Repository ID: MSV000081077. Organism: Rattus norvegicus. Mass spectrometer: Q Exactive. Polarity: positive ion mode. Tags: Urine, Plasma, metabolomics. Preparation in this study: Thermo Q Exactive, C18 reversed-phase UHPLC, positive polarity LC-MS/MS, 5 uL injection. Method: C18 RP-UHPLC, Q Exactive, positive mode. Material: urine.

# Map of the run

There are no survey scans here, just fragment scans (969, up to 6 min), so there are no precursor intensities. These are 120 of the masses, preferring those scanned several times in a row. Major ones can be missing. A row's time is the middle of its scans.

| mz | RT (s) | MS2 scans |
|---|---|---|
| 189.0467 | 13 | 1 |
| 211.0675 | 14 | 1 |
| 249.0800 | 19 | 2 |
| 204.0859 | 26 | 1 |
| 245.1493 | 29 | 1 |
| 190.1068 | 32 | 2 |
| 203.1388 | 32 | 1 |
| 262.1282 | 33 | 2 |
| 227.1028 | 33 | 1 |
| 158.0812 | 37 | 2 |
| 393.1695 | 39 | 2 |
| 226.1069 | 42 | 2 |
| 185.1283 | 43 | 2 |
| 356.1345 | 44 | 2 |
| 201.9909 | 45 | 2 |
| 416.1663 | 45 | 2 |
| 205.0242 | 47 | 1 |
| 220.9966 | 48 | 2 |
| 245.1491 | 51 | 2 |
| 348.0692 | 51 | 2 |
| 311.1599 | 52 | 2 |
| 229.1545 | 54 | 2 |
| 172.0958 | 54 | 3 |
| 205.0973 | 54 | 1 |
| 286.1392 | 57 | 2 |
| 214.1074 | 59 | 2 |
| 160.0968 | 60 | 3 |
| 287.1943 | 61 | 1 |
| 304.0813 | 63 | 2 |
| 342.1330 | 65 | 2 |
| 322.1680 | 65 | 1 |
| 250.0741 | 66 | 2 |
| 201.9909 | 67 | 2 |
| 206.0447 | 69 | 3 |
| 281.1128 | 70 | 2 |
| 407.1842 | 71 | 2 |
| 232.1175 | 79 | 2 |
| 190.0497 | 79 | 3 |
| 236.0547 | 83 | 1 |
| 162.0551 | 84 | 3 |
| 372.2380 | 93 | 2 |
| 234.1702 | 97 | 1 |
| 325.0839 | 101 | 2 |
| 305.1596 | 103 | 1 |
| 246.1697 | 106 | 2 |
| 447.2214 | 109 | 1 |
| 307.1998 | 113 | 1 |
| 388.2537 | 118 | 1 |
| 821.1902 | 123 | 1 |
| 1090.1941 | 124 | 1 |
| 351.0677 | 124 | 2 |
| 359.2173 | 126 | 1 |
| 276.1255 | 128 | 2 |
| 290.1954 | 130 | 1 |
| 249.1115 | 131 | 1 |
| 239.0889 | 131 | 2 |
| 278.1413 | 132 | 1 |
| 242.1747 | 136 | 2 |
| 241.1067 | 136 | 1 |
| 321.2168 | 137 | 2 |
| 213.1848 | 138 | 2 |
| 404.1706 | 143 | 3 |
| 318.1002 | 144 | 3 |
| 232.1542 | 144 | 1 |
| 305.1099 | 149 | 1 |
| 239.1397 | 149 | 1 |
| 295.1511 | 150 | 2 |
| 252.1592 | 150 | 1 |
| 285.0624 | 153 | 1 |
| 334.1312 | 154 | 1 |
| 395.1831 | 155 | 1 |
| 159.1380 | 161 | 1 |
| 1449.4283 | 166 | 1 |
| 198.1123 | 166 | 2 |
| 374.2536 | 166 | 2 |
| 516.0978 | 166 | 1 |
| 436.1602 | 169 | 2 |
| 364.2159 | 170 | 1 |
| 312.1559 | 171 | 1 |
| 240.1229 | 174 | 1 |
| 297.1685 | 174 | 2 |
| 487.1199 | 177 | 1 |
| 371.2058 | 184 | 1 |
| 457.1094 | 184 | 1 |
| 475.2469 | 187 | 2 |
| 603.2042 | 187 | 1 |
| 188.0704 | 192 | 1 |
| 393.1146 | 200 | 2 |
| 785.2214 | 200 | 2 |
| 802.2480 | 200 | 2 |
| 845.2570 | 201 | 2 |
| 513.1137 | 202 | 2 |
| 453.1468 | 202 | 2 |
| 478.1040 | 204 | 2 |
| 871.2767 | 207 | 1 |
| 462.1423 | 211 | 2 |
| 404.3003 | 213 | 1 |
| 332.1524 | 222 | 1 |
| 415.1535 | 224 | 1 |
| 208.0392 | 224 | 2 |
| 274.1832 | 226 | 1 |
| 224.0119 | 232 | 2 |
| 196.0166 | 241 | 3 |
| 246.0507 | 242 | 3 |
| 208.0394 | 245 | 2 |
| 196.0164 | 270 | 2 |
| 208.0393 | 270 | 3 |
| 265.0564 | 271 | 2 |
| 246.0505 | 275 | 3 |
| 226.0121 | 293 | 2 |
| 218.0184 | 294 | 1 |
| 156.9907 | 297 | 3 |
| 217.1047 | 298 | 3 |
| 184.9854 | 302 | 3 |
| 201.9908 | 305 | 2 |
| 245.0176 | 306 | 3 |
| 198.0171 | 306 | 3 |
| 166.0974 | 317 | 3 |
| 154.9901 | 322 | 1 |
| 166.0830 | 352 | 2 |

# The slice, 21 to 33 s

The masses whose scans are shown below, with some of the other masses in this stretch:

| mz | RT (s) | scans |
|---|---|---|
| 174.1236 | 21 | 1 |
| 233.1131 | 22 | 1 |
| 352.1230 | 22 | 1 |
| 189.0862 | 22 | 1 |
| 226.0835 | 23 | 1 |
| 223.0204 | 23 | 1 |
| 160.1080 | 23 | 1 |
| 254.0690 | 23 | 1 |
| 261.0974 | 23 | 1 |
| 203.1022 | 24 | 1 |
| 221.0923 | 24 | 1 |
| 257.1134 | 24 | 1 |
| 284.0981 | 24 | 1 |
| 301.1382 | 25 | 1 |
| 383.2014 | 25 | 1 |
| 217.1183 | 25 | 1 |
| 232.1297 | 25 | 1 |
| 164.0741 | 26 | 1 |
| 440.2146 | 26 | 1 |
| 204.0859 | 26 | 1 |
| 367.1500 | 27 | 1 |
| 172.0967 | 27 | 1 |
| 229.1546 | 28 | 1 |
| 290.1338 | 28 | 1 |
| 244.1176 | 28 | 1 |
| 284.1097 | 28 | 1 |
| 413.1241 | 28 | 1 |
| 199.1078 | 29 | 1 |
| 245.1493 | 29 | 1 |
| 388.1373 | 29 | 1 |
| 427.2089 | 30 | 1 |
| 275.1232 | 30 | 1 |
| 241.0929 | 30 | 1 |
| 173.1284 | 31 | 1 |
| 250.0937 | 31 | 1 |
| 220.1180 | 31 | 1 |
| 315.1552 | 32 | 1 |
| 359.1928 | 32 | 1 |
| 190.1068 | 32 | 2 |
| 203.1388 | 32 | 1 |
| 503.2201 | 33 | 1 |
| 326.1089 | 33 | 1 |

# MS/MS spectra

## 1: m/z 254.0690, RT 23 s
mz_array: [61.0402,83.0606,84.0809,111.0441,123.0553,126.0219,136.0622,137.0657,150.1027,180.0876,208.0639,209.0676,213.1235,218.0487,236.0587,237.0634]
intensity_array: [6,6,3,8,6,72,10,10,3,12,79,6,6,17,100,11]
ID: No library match. Tentative formulas, best first: C8H16NO6S+, score 0.46; C11H13ClN3O2+, score 0.45. Losses from the precursor: H2O to 236.0587, 2 H2O to 218.0487, CH2O2 to 208.0639. Low-mass fragments fit 83.0606 C4H7N2+.

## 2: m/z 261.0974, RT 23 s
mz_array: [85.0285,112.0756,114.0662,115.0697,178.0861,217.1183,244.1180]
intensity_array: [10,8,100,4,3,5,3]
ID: Tentative composition C12H13N4O3+. Estimated probability 0.68.
Peak assignments: 85.0285 C4H5O2+ loss of C8H8N4O; 112.0756 C6H10NO+ loss of C6H3N3O2; 114.0662 C4H8N3O+ loss of C8H5NO2

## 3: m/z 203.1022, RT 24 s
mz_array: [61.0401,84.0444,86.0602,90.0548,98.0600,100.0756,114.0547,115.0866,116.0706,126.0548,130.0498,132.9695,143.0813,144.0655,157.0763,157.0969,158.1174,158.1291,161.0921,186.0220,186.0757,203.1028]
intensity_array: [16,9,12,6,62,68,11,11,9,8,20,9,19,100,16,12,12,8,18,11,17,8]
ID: C8H15N2O4+; most likely C8H14N2O4 as [M+H]+. No structure assigned. Estimated probability 0.96.
Peak assignments: 84.0444 C4H6NO+ loss of C4H9NO3; 86.0602 C4H8NO+ loss of C4H7NO3; 90.0548 C3H8NO2+ loss of C5H7NO2; 98.0600 C5H8NO+ loss of C3H7NO3; 100.0756 C5H10NO+ loss of C3H5NO3; 114.0547 C5H8NO2+ loss of C3H7NO2; 115.0866 C5H11N2O+ loss of C3H4O3; 116.0706 C5H10NO2+ loss of C3H5NO2; 126.0548 C6H8NO2+ loss of C2H7NO2; 130.0498 C5H8NO3+ loss of C3H7NO; 143.0813 C6H11N2O2+ loss of C2H4O2; 144.0655 C6H10NO3+ loss of C2H5NO; 157.0969 C7H13N2O2+ loss of CH2O2; 161.0921 C6H13N2O3+ loss of C2H2O; 186.0757 C8H12NO4+ loss of NH3; 203.1028 C8H15N2O4+ (precursor)

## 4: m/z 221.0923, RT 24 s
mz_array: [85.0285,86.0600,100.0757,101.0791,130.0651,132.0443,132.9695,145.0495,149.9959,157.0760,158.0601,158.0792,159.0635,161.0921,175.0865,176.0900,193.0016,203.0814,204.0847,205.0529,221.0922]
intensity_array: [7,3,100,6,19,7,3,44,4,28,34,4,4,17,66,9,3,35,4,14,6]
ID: C11H13N2O3+; most likely C11H12N2O3 as [M+H]+. No structure assigned. Estimated probability 0.94.
Peak assignments: 85.0285 C4H5O2+ loss of C7H8N2O; 100.0757 C5H10NO+ loss of C6H3NO2; 130.0651 C9H8N+ loss of C2H5NO3; 132.0443 C8H6NO+ loss of C3H7NO2; 157.0760 C10H9N2+ loss of CH2O2 + H2O; 158.0601 C10H8NO+ loss of CH5NO2; 175.0865 C10H11N2O+ loss of CH2O2; 203.0814 C11H11N2O2+ loss of H2O; 221.0922 C11H13N2O3+ (precursor)
Structure candidates for C11H12N2O3 [M+H]+, most likely first: Oxindolylalanine, NC(CC1C(=O)Nc2ccccc21)C(=O)O: 33%; O=C(O)C1CC2(O)c3ccccc3NC2N1: 12%; O=CC1CC2(O)c3ccccc3NC2(O)N1: 5%; not listed: 50%

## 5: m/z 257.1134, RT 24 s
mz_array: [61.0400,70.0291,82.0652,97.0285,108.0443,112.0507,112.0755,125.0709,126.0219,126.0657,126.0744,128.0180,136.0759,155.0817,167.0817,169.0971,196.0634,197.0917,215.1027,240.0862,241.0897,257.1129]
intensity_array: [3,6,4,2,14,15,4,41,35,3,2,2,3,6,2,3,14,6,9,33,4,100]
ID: C11H17N2O5+; most likely C11H16N2O5 as [M+H]+. No structure assigned. Estimated probability 0.74.
Peak assignments: 70.0291 C3H4NO+ loss of C8H13NO4; 82.0652 C5H8N+ loss of C6H9NO5; 97.0285 C5H5O2+ loss of C6H12N2O3; 108.0443 C6H6NO+ loss of C5H11NO4; 112.0755 C6H10NO+ loss of C5H7NO4; 125.0709 C6H9N2O+ loss of C5H8O4; 136.0759 C8H10NO+ loss of C3H7NO4; 155.0817 C7H11N2O2+ loss of C4H6O3; 167.0817 C8H11N2O2+ loss of C3H6O3; 169.0971 C8H13N2O2+ loss of C3H4O3; 197.0917 C9H13N2O3+ loss of C2H4O2; 215.1027 C9H15N2O4+ loss of C2H2O; 240.0862 C11H14NO5+ loss of NH3; 257.1129 C11H17N2O5+ (precursor)
Structure candidates for C11H16N2O5 [M+H]+, most likely first: 1-(beta-Ribofuranosyl)-1,4-dihydronicotinamide, NC(=O)C1=CN(C2OC(CO)C(O)C2O)C=CC1: 38%; O=C(NC1OC(CO)C(O)C1O)C1C=NC=CC1: 3%; not listed: 59%

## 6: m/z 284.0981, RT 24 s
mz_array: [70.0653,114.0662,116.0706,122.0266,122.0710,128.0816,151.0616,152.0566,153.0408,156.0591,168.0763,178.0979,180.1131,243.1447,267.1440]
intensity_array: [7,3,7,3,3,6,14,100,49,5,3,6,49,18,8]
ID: [M+H]+ of C10H13N5O5; probably Guanosine, Nc1nc2c(ncn2C2OC(CO)C(O)C2O)c(=O)[nH]1 or a near isomer. Estimated probability 0.80.
Peak assignments: 70.0653 C4H8N+; 116.0706 C5H10NO2+ loss of C5H4N4O3; 128.0816 C5H10N3O+ loss of C5H4N2O4; 151.0616 C6H7N4O+ loss of C4H7NO4; 152.0566 C5H6N5O+ loss of C5H8O4; 153.0408 C5H5N4O2+ loss of C5H9NO3; 178.0979 C9H12N3O+ loss of CH2N2O4; 180.1131 C9H14N3O+ loss of CN2O4
Structure candidates for C10H13N5O5 [M+H]+, most likely first: Guanosine, Nc1nc2c(ncn2C2OC(CO)C(O)C2O)c(=O)[nH]1: 44%; Crotonoside, Nc1nc(O)nc2c1ncn2C1OC(CO)C(O)C1O: 4%; Nc1nc2c(ncn2CC2OC(O)C(O)C2O)c(=O)[nH]1: 4%; O=c1[nH]c(NC2OCC(O)C(O)C2O)nc2nc[nH]c12: 4%; Nc1nc2c(ncn2C2(O)COC(CO)C2O)c(=O)[nH]1: 3%; not listed: 41%

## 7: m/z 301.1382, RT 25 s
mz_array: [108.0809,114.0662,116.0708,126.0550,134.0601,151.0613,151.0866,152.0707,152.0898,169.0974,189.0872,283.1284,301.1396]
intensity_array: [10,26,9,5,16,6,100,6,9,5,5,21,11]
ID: C13H21N2O6+; most likely C13H20N2O6 as [M+H]+. No structure assigned. Estimated probability 0.92.
Peak assignments: 108.0809 C7H10N+ loss of C6H11NO6; 116.0708 C5H10NO2+ loss of C8H11NO4; 126.0550 C6H8NO2+ loss of C7H13NO4; 134.0601 C8H8NO+ loss of C5H13NO5; 151.0866 C8H11N2O+ loss of C5H10O5; 152.0707 C8H10NO2+ loss of C5H11NO4; 169.0974 C8H13N2O2+ loss of C5H8O4; 189.0872 C7H13N2O4+ loss of C6H8O2; 283.1284 C13H19N2O5+ loss of H2O; 301.1396 C13H21N2O6+ (precursor)

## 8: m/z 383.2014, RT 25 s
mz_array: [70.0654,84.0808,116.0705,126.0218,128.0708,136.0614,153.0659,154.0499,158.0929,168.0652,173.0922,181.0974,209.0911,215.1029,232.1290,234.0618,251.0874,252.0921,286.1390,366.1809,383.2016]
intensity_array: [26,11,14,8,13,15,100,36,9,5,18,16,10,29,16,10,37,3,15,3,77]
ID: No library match. No formula scored well. Low-mass fragments fit 128.0708 C6H10NO2+, 116.0705 C5H10NO2+, 84.0808 C5H10N+, 70.0654 C4H8N+. Often a marker: 70.0654 (proline immonium); isomers are possible.

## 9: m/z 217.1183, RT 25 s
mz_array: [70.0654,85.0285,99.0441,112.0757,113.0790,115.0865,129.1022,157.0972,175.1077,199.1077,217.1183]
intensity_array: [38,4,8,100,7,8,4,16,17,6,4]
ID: C9H16N2O4, seen as [M+H]+. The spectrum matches 2,5-Bis(acetylamino)pentanoic acid, CC(=O)NCCCC(NC(C)=O)C(=O)O (MSI level 2).
Peak assignments: 70.0654 C4H8N+ loss of C5H9NO4; 85.0285 C4H5O2+ loss of C5H12N2O2; 112.0757 C6H10NO+ loss of C3H7NO3; 115.0865 C5H11N2O+ loss of C4H6O3; 129.1022 C6H13N2O+ loss of C3H4O3; 157.0972 C7H13N2O2+ loss of C2H4O2; 175.1077 C7H15N2O3+ loss of C2H2O; 199.1077 C9H15N2O3+ loss of H2O; 217.1183 C9H17N2O4+ (precursor)

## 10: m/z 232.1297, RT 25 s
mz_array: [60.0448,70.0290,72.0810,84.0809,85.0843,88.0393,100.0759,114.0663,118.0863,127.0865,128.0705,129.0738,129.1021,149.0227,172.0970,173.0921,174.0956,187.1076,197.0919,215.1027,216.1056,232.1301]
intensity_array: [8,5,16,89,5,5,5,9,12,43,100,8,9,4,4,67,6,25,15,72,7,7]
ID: Tentatively N-acetylhomocitrulline, CC(=O)NC(CCCCNC(N)=O)C(=O)O (C9H17N3O4, [M+H]+). Estimated probability 0.58. Class: Carboxylic acids and derivatives.
Peak assignments: 60.0448 C2H6NO+ loss of C7H12N2O3; 70.0290 C3H4NO+ loss of C6H14N2O3; 72.0810 C4H10N+ loss of C5H8N2O4; 84.0809 C5H10N+ loss of C4H8N2O4; 88.0393 C3H6NO2+ loss of C6H12N2O2; 100.0759 C5H10NO+ loss of C4H8N2O3; 114.0663 C4H8N3O+ loss of C5H10O3; 118.0863 C5H12NO2+ loss of C4H6N2O2; 127.0865 C6H11N2O+ loss of C3H7NO3; 128.0705 C6H10NO2+ loss of C3H8N2O2; 129.1021 C6H13N2O+ loss of C3H5NO3; 172.0970 C8H14NO3+ loss of CH4N2O; 173.0921 C7H13N2O3+ loss of C2H5NO; 187.1076 C8H15N2O3+ loss of CH3NO; 197.0919 C9H13N2O3+ loss of H2O + NH3; 215.1027 C9H15N2O4+ loss of NH3; 232.1301 C9H18N3O4+ (precursor)
Structure candidates for C9H17N3O4 [M+H]+, most likely first: N-acetylhomocitrulline, CC(=O)NC(CCCCNC(N)=O)C(=O)O: 58%; 6-acetamido-2-(carbamoylamino)hexanoic acid, CC(=O)NCCCCC(NC(N)=O)C(=O)O: 4%; not listed: 38%

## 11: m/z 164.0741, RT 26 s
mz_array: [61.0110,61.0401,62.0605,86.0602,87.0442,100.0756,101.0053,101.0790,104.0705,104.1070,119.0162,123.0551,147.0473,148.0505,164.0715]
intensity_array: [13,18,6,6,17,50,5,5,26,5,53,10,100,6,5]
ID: Ion formula C6H14NO2S+; adduct and structure open. Estimated probability 0.99.
Peak assignments: 61.0110 C2H5S+ loss of C4H9NO2; 62.0605 C2H8NO+ loss of C4H6OS; 86.0602 C4H8NO+ loss of C2H6OS; 87.0442 C4H7O2+ loss of C2H7NS; 100.0756 C5H10NO+ loss of CH4OS; 101.0053 C4H5OS+; 104.0705 C4H10NO2+ loss of C2H4S; 104.1070 C5H14NO+ loss of COS; 119.0162 C4H7O2S+ loss of C2H7N; 147.0473 C6H11O2S+ loss of NH3

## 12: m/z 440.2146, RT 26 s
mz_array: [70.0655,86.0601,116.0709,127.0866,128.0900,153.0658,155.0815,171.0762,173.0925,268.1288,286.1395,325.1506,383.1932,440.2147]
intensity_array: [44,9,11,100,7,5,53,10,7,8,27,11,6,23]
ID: [M+H]+ of C19H29N5O7; probably NCC(=O)N1CCCC1C(=O)N1CC(O)CC1C(=O)NCC(=O)N1CCCC1C(=O)O or a near isomer. Estimated probability 0.70.
Peak assignments: 70.0655 C4H8N+; 86.0601 C4H8NO+; 116.0709 C5H10NO2+; 127.0866 C6H11N2O+; 153.0658 C7H9N2O2+; 155.0815 C7H11N2O2+; 171.0762 C7H11N2O3+; 173.0925 C7H13N2O3+; 268.1288 C12H18N3O4+ loss of C7H12N2O3; 286.1395 C12H20N3O5+ loss of C7H10N2O2; 325.1506 C14H21N4O5+ loss of C5H9NO2; 383.1932 C17H27N4O6+ loss of C2H3NO; 440.2147 C19H30N5O7+ (precursor)

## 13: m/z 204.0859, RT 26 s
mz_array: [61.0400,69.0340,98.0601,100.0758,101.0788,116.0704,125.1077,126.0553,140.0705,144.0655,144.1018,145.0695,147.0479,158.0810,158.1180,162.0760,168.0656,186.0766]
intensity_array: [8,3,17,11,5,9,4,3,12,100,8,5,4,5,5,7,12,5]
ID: C8H14NO5+; most likely C8H13NO5 as [M+H]+. No structure assigned. Estimated probability 0.95. Class: Carboxylic acids and derivatives.
Peak assignments: 98.0601 C5H8NO+ loss of C3H6O4; 100.0758 C5H10NO+ loss of C3H4O4; 116.0704 C5H10NO2+ loss of C3H4O3; 140.0705 C7H10NO2+ loss of CH2O2 + H2O; 144.0655 C6H10NO3+ loss of C2H4O2; 158.0810 C7H12NO3+ loss of CH2O2; 162.0760 C6H12NO4+ loss of C2H2O; 168.0656 C8H10NO3+ loss of 2 H2O; 186.0766 C8H12NO4+ loss of H2O
Structure candidates for C8H13NO5 [M+H]+, most likely first: N2-Acetyl-aminoadipate, CC(=O)NC(CCCC(=O)O)C(=O)O: 17%; 2-[acetyl(methyl)amino]pentanedioic acid, CC(=O)N(C)C(CCC(=O)O)C(=O)O: 4%; not listed: 79%

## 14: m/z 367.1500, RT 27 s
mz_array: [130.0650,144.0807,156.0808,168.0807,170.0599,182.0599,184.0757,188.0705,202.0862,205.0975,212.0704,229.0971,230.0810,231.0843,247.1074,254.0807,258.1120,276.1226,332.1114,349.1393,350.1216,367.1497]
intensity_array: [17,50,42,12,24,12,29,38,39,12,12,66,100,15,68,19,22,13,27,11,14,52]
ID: [M+H]+ of C17H22N2O7; probably 1-beta-D-Glucopyranosyl-L-tryptophan, NC(Cc1cn(C2OC(CO)C(O)C(O)C2O)c2ccccc12)C(=O)O or a near isomer. Estimated probability 0.75.
Peak assignments: 130.0650 C9H8N+; 144.0807 C10H10N+; 156.0808 C11H10N+; 168.0807 C12H10N+ loss of C5H13NO7; 170.0599 C11H8NO+ loss of C6H15NO6; 182.0599 C12H8NO+; 184.0757 C12H10NO+ loss of C5H13NO6; 188.0705 C11H10NO2+ loss of C6H13NO5; 202.0862 C12H12NO2+ loss of C5H11NO5; 205.0975 C11H13N2O2+ loss of C6H10O5; 229.0971 C13H13N2O2+ loss of C4H10O5; 230.0810 C13H12NO3+ loss of C4H11NO4; 247.1074 C13H15N2O3+ loss of C4H8O4; 254.0807 C15H12NO3+; 258.1120 C15H16NO3+ loss of C2H7NO4; 276.1226 C15H18NO4+ loss of C2H5NO3; 332.1114 C17H18NO6+ loss of H2O + NH3; 349.1393 C17H21N2O6+ loss of H2O; 350.1216 C17H20NO7+ loss of NH3; 367.1497 C17H23N2O7+ (precursor)

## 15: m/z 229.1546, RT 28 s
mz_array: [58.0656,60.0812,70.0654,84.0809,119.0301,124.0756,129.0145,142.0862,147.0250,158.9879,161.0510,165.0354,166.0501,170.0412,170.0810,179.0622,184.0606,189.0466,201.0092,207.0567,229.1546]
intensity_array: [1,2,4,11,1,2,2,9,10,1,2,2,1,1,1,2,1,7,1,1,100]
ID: Tentative composition C11H21N2O3+. Estimated probability 0.51.
Peak assignments: 58.0656 C3H8N+ loss of C8H13NO3; 60.0812 C3H10N+ loss of C8H11NO3; 70.0654 C4H8N+ loss of C7H13NO3; 84.0809 C5H10N+ loss of C6H11NO3; 124.0756 C7H10NO+ loss of C4H11NO2; 142.0862 C7H12NO2+ loss of C4H9NO; 170.0810 C8H12NO3+ loss of C3H9N; 229.1546 C11H21N2O3+ (precursor)

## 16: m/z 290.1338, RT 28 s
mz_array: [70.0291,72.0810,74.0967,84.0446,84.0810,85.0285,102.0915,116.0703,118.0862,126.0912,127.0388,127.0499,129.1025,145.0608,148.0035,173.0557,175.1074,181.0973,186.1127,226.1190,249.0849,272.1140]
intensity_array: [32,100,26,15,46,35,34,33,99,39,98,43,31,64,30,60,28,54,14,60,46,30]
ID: Tentative composition C11H20N3O6+. Estimated probability 0.70.
Peak assignments: 70.0291 C3H4NO+; 72.0810 C4H10N+; 74.0967 C4H12N+; 84.0446 C4H6NO+; 84.0810 C5H10N+; 85.0285 C4H5O2+; 102.0915 C5H12NO+ loss of C6H8N2O5; 116.0703 C5H10NO2+ loss of C6H10N2O4; 118.0862 C5H12NO2+ loss of C6H8N2O4; 126.0912 C7H12NO+ loss of C4H8N2O5; 127.0388 C6H7O3+ loss of C5H13N3O3; 127.0499 C5H7N2O2+ loss of C6H13NO4; 129.1025 C6H13N2O+ loss of C5H7NO5; 145.0608 C5H9N2O3+ loss of C6H11NO3; 173.0557 C6H9N2O4+ loss of C5H11NO2; 175.1074 C7H15N2O3+ loss of C4H5NO3; 181.0973 C9H13N2O2+ loss of C2H7NO4; 186.1127 C9H16NO3+ loss of C2H4N2O3; 226.1190 C10H16N3O3+ loss of CH2O2 + H2O
Structure candidates for C11H19N3O6 [M+H]+, most likely first: Asp-Gly-Val, CC(C)C(NC(=O)CNC(=O)C(N)CC(=O)O)C(=O)O: 18%; Gly-Asp-Val, CC(C)C(NC(=O)C(CC(=O)O)NC(=O)CN)C(=O)O: 15%; CCCC(NC(=O)CNC(=O)C(N)CC(=O)O)C(=O)O (in silico): 4%; not listed: 63%

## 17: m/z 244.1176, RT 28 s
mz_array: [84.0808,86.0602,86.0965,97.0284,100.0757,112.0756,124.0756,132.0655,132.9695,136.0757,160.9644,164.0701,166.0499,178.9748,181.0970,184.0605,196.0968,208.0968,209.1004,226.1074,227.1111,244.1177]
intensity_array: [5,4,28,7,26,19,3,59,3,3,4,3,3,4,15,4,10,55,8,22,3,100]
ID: Ion formula C11H18NO5+; adduct and structure open. Another ion of the same compound would help confirm this. Estimated probability 0.97.
Peak assignments: 84.0808 C5H10N+ loss of C6H8O5; 86.0602 C4H8NO+ loss of C7H10O4; 86.0965 C5H12N+ loss of C6H6O5; 97.0284 C5H5O2+ loss of C6H13NO3; 100.0757 C5H10NO+ loss of C6H8O4; 112.0756 C6H10NO+ loss of C5H8O4; 124.0756 C7H10NO+ loss of C4H8O4; 132.0655 C5H10NO3+ loss of C6H8O2; 136.0757 C8H10NO+ loss of C3H8O4; 164.0701 C9H10NO2+; 166.0499 C8H8NO3+; 184.0605 C8H10NO4+ loss of C3H8O; 196.0968 C10H14NO3+ loss of CH4O2; 208.0968 C11H14NO3+ loss of 2 H2O; 226.1074 C11H16NO4+ loss of H2O; 244.1177 C11H18NO5+ (precursor)

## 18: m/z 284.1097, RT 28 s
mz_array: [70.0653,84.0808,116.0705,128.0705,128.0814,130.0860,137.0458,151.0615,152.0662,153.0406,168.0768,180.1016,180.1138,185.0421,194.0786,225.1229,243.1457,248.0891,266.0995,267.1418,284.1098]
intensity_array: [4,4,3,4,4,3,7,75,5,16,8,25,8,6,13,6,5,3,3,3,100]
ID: Ion formula C11H19NNaO6+; adduct and structure open. Another ion of the same compound would help confirm this.

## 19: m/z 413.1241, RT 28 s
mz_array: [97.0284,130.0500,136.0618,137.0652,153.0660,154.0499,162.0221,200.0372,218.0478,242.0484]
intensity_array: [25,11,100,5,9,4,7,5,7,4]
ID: C15H21N6O6S+; most likely C15H20N6O6S as [M+H]+. No structure assigned. Estimated probability 0.99. Class: 5'-deoxyribonucleosides.
Peak assignments: 97.0284 C5H5O2+; 130.0500 C5H8NO3+; 136.0618 C5H6N5+; 153.0660 C7H9N2O2+; 162.0221 C5H8NO3S+; 200.0372 C8H10NO3S+; 218.0478 C8H12NO4S+ loss of C7H9N5O2; 242.0484 C10H12NO4S+ loss of C5H9N5O2
Structure candidates for C15H20N6O6S [M+H]+, most likely first: CC(=O)NC(CSCC1OC(n2cnc3c(N)ncnc32)C(O)C1O)C(=O)O (in silico): 22%; not listed: 78%

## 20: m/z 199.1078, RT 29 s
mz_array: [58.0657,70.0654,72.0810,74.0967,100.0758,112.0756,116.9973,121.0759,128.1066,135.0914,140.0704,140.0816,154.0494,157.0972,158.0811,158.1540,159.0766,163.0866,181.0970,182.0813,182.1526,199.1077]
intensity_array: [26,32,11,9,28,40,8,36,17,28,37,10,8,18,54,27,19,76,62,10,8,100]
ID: Ion formula C9H15N2O3+; adduct and structure open. Estimated probability 0.99.
Peak assignments: 58.0657 C3H8N+ loss of C6H7NO3; 70.0654 C4H8N+ loss of C5H7NO3; 72.0810 C4H10N+ loss of C5H5NO3; 74.0967 C4H12N+ loss of C5H3NO3; 100.0758 C5H10NO+ loss of C4H5NO2; 112.0756 C6H10NO+ loss of C3H5NO2; 121.0759 C7H9N2+ loss of C2H6O3; 128.1066 C7H14NO+ loss of C2HNO2; 135.0914 C8H11N2+ loss of CH2O2 + H2O; 140.0704 C7H10NO2+ loss of C2H5NO; 154.0494 C7H8NO3+ loss of C2H7N; 157.0972 C7H13N2O2+ loss of C2H2O; 158.0811 C7H12NO3+ loss of C2H3N; 159.0766 C6H11N2O3+ loss of C3H4; 163.0866 C9H11N2O+ loss of 2 H2O; 181.0970 C9H13N2O2+ loss of H2O; 182.0813 C9H12NO3+ loss of NH3; 199.1077 C9H15N2O3+ (precursor)

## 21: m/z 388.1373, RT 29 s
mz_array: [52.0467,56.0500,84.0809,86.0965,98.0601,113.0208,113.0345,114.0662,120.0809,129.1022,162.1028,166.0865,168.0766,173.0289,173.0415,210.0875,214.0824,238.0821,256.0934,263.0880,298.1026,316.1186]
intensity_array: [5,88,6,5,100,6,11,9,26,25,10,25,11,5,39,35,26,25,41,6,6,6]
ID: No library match. No formula scored well. Low-mass fragments fit 120.0809 C8H10N+, 113.0345 C4H5N2O2+, 86.0965 C5H12N+, 84.0809 C5H10N+, 56.0500 C3H6N+. Often a marker: 120.0809 (phenylalanine immonium); isomers are possible.

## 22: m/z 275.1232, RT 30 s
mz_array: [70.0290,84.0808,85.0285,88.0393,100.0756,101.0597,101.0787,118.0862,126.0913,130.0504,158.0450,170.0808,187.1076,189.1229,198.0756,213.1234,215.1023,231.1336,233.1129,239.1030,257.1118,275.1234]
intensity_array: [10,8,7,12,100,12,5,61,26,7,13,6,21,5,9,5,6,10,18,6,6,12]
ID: C11H19N2O6+; most likely C11H18N2O6 as [M+H]+. No structure assigned. Estimated probability 1.00. Class: Carboxylic acids and derivatives.
Peak assignments: 70.0290 C3H4NO+; 84.0808 C5H10N+ loss of C6H9NO6; 85.0285 C4H5O2+ loss of C7H14N2O4; 88.0393 C3H6NO2+ loss of C8H13NO4; 100.0756 C5H10NO+ loss of C6H9NO5; 101.0597 C5H9O2+ loss of C6H10N2O4; 118.0862 C5H12NO2+ loss of C6H7NO4; 126.0913 C7H12NO+ loss of C4H7NO5; 130.0504 C5H8NO3+ loss of C6H11NO3; 158.0450 C6H8NO4+ loss of C5H11NO2; 170.0808 C8H12NO3+ loss of C3H7NO3; 187.1076 C8H15N2O3+ loss of C3H4O3; 189.1229 C8H17N2O3+ loss of C3H2O3; 198.0756 C9H12NO4+ loss of C2H7NO2; 213.1234 C10H17N2O3+ loss of CH2O3; 215.1023 C9H15N2O4+ loss of C2H4O2; 231.1336 C10H19N2O4+ loss of CO2; 233.1129 C9H17N2O5+ loss of C2H2O; 239.1030 C11H15N2O4+ loss of 2 H2O; 257.1118 C11H17N2O5+ loss of H2O; 275.1234 C11H19N2O6+ (precursor)

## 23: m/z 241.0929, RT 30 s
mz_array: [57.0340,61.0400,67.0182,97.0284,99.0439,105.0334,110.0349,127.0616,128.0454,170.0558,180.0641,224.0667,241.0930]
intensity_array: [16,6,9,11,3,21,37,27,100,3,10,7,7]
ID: Ion formula C9H13N4O4+; adduct and structure open. Estimated probability 1.00.
Peak assignments: 57.0340 C3H5O+ loss of C6H8N4O3; 67.0182 C4H3O+ loss of C5H10N4O3; 97.0284 C5H5O2+ loss of C4H8N4O2; 105.0334 C7H5O+ loss of C2H8N4O3; 110.0349 C4H4N3O+ loss of C5H9NO3; 127.0616 C4H7N4O+ loss of C5H6O3; 128.0454 C4H6N3O2+ loss of C5H7NO2; 180.0641 C7H8N4O2+•; 224.0667 C9H10N3O4+ loss of NH3; 241.0930 C9H13N4O4+ (precursor)

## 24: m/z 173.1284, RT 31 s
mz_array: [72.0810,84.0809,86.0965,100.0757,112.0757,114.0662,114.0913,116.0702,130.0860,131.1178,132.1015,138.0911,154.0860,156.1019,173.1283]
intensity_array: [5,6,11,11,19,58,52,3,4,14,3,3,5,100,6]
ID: Ion formula C8H17N2O2+; adduct and structure open. Estimated probability 1.00.
Peak assignments: 72.0810 C4H10N+ loss of C4H7NO2; 84.0809 C5H10N+ loss of C3H7NO2; 86.0965 C5H12N+ loss of C3H5NO2; 100.0757 C5H10NO+ loss of C3H7NO; 112.0757 C6H10NO+ loss of C2H7NO; 114.0913 C6H12NO+ loss of C2H5NO; 131.1178 C6H15N2O+ loss of C2H2O; 156.1019 C8H14NO2+ loss of NH3; 173.1283 C8H17N2O2+ (precursor)

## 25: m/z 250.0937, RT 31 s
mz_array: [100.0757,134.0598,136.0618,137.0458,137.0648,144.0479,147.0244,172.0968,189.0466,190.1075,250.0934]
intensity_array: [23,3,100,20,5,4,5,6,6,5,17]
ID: C10H12N5O3+; most likely C10H11N5O3 as [M+H]+. No structure assigned. Estimated probability 0.82.
Peak assignments: 136.0618 C5H6N5+ loss of C5H6O3; 137.0458 C5H5N4O+ loss of C5H7NO2; 250.0934 C10H12N5O3+ (precursor)
Structure candidates for C10H11N5O3 [M+H]+, most likely first: Nc1ncnc2c1ncn2C1OC(CO)C2OC21: 11%; Nc1ncnc2c1ncn2C1C=C(O)C(CO)O1 (in silico): 7%; Nc1ncnc2c1ncn2C1OC(CO)=CC1O: 6%; 2-(6-aminopurin-9-yl)-5-methylideneoxolane-3,4-diol, C=C1OC(n2cnc3c(N)ncnc32)C(O)C1O: 3%; not listed: 73%

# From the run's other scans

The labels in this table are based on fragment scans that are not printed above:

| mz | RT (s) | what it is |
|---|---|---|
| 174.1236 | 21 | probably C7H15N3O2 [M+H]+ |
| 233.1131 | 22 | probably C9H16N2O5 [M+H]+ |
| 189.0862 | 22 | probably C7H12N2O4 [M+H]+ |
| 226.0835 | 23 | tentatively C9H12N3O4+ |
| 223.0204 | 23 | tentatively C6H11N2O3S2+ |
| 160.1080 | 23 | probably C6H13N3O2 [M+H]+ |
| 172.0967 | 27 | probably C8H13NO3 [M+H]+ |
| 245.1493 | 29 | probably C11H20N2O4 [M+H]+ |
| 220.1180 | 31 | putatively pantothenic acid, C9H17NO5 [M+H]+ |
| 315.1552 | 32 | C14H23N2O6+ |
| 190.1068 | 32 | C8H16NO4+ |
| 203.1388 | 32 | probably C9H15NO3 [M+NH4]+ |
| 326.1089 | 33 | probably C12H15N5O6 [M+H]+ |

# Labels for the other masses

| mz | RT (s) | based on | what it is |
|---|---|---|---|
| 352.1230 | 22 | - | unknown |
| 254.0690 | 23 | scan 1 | unknown |
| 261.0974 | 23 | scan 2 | tentatively C12H13N4O3+ |
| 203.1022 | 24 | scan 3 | probably C8H14N2O4 [M+H]+ |
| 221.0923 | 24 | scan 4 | probably C11H12N2O3 [M+H]+ |
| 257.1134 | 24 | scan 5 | probably C11H16N2O5 [M+H]+ |
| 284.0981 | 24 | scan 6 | likely Guanosine or an isomer, C10H13N5O5 [M+H]+ |
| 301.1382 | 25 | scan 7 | probably C13H20N2O6 [M+H]+ |
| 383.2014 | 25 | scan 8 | unknown |
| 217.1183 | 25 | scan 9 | putatively 2,5-Bis(acetylamino)pentanoic acid, C9H16N2O4 [M+H]+ |
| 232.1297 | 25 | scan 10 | tentatively N-acetylhomocitrulline, C9H17N3O4 [M+H]+ |
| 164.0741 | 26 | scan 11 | C6H14NO2S+ |
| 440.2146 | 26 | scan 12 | likely NCC(=O)N1CCCC1C(=O)N1CC(O)CC1C(=O)NCC(=O)N1CCCC1C(=O)O or an isomer, C19H29N5O7 [M+H]+ |
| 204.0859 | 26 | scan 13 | probably C8H13NO5 [M+H]+ |
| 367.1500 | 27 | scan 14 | likely 1-beta-D-Glucopyranosyl-L-tryptophan or an isomer, C17H22N2O7 [M+H]+ |
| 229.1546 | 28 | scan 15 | tentatively C11H21N2O3+ |
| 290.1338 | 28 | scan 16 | tentatively C11H20N3O6+ |
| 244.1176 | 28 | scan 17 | probably C11H18NO5+ |
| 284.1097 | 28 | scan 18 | probably C11H19NNaO6+ |
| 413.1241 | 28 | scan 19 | probably C15H20N6O6S [M+H]+ |
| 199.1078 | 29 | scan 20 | C9H15N2O3+ |
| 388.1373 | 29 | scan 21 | unknown |
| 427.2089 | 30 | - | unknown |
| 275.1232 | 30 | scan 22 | probably C11H18N2O6 [M+H]+ |
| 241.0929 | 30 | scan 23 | C9H13N4O4+ |
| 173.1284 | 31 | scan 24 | C8H17N2O2+ |
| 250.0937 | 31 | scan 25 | probably C10H11N5O3 [M+H]+ |
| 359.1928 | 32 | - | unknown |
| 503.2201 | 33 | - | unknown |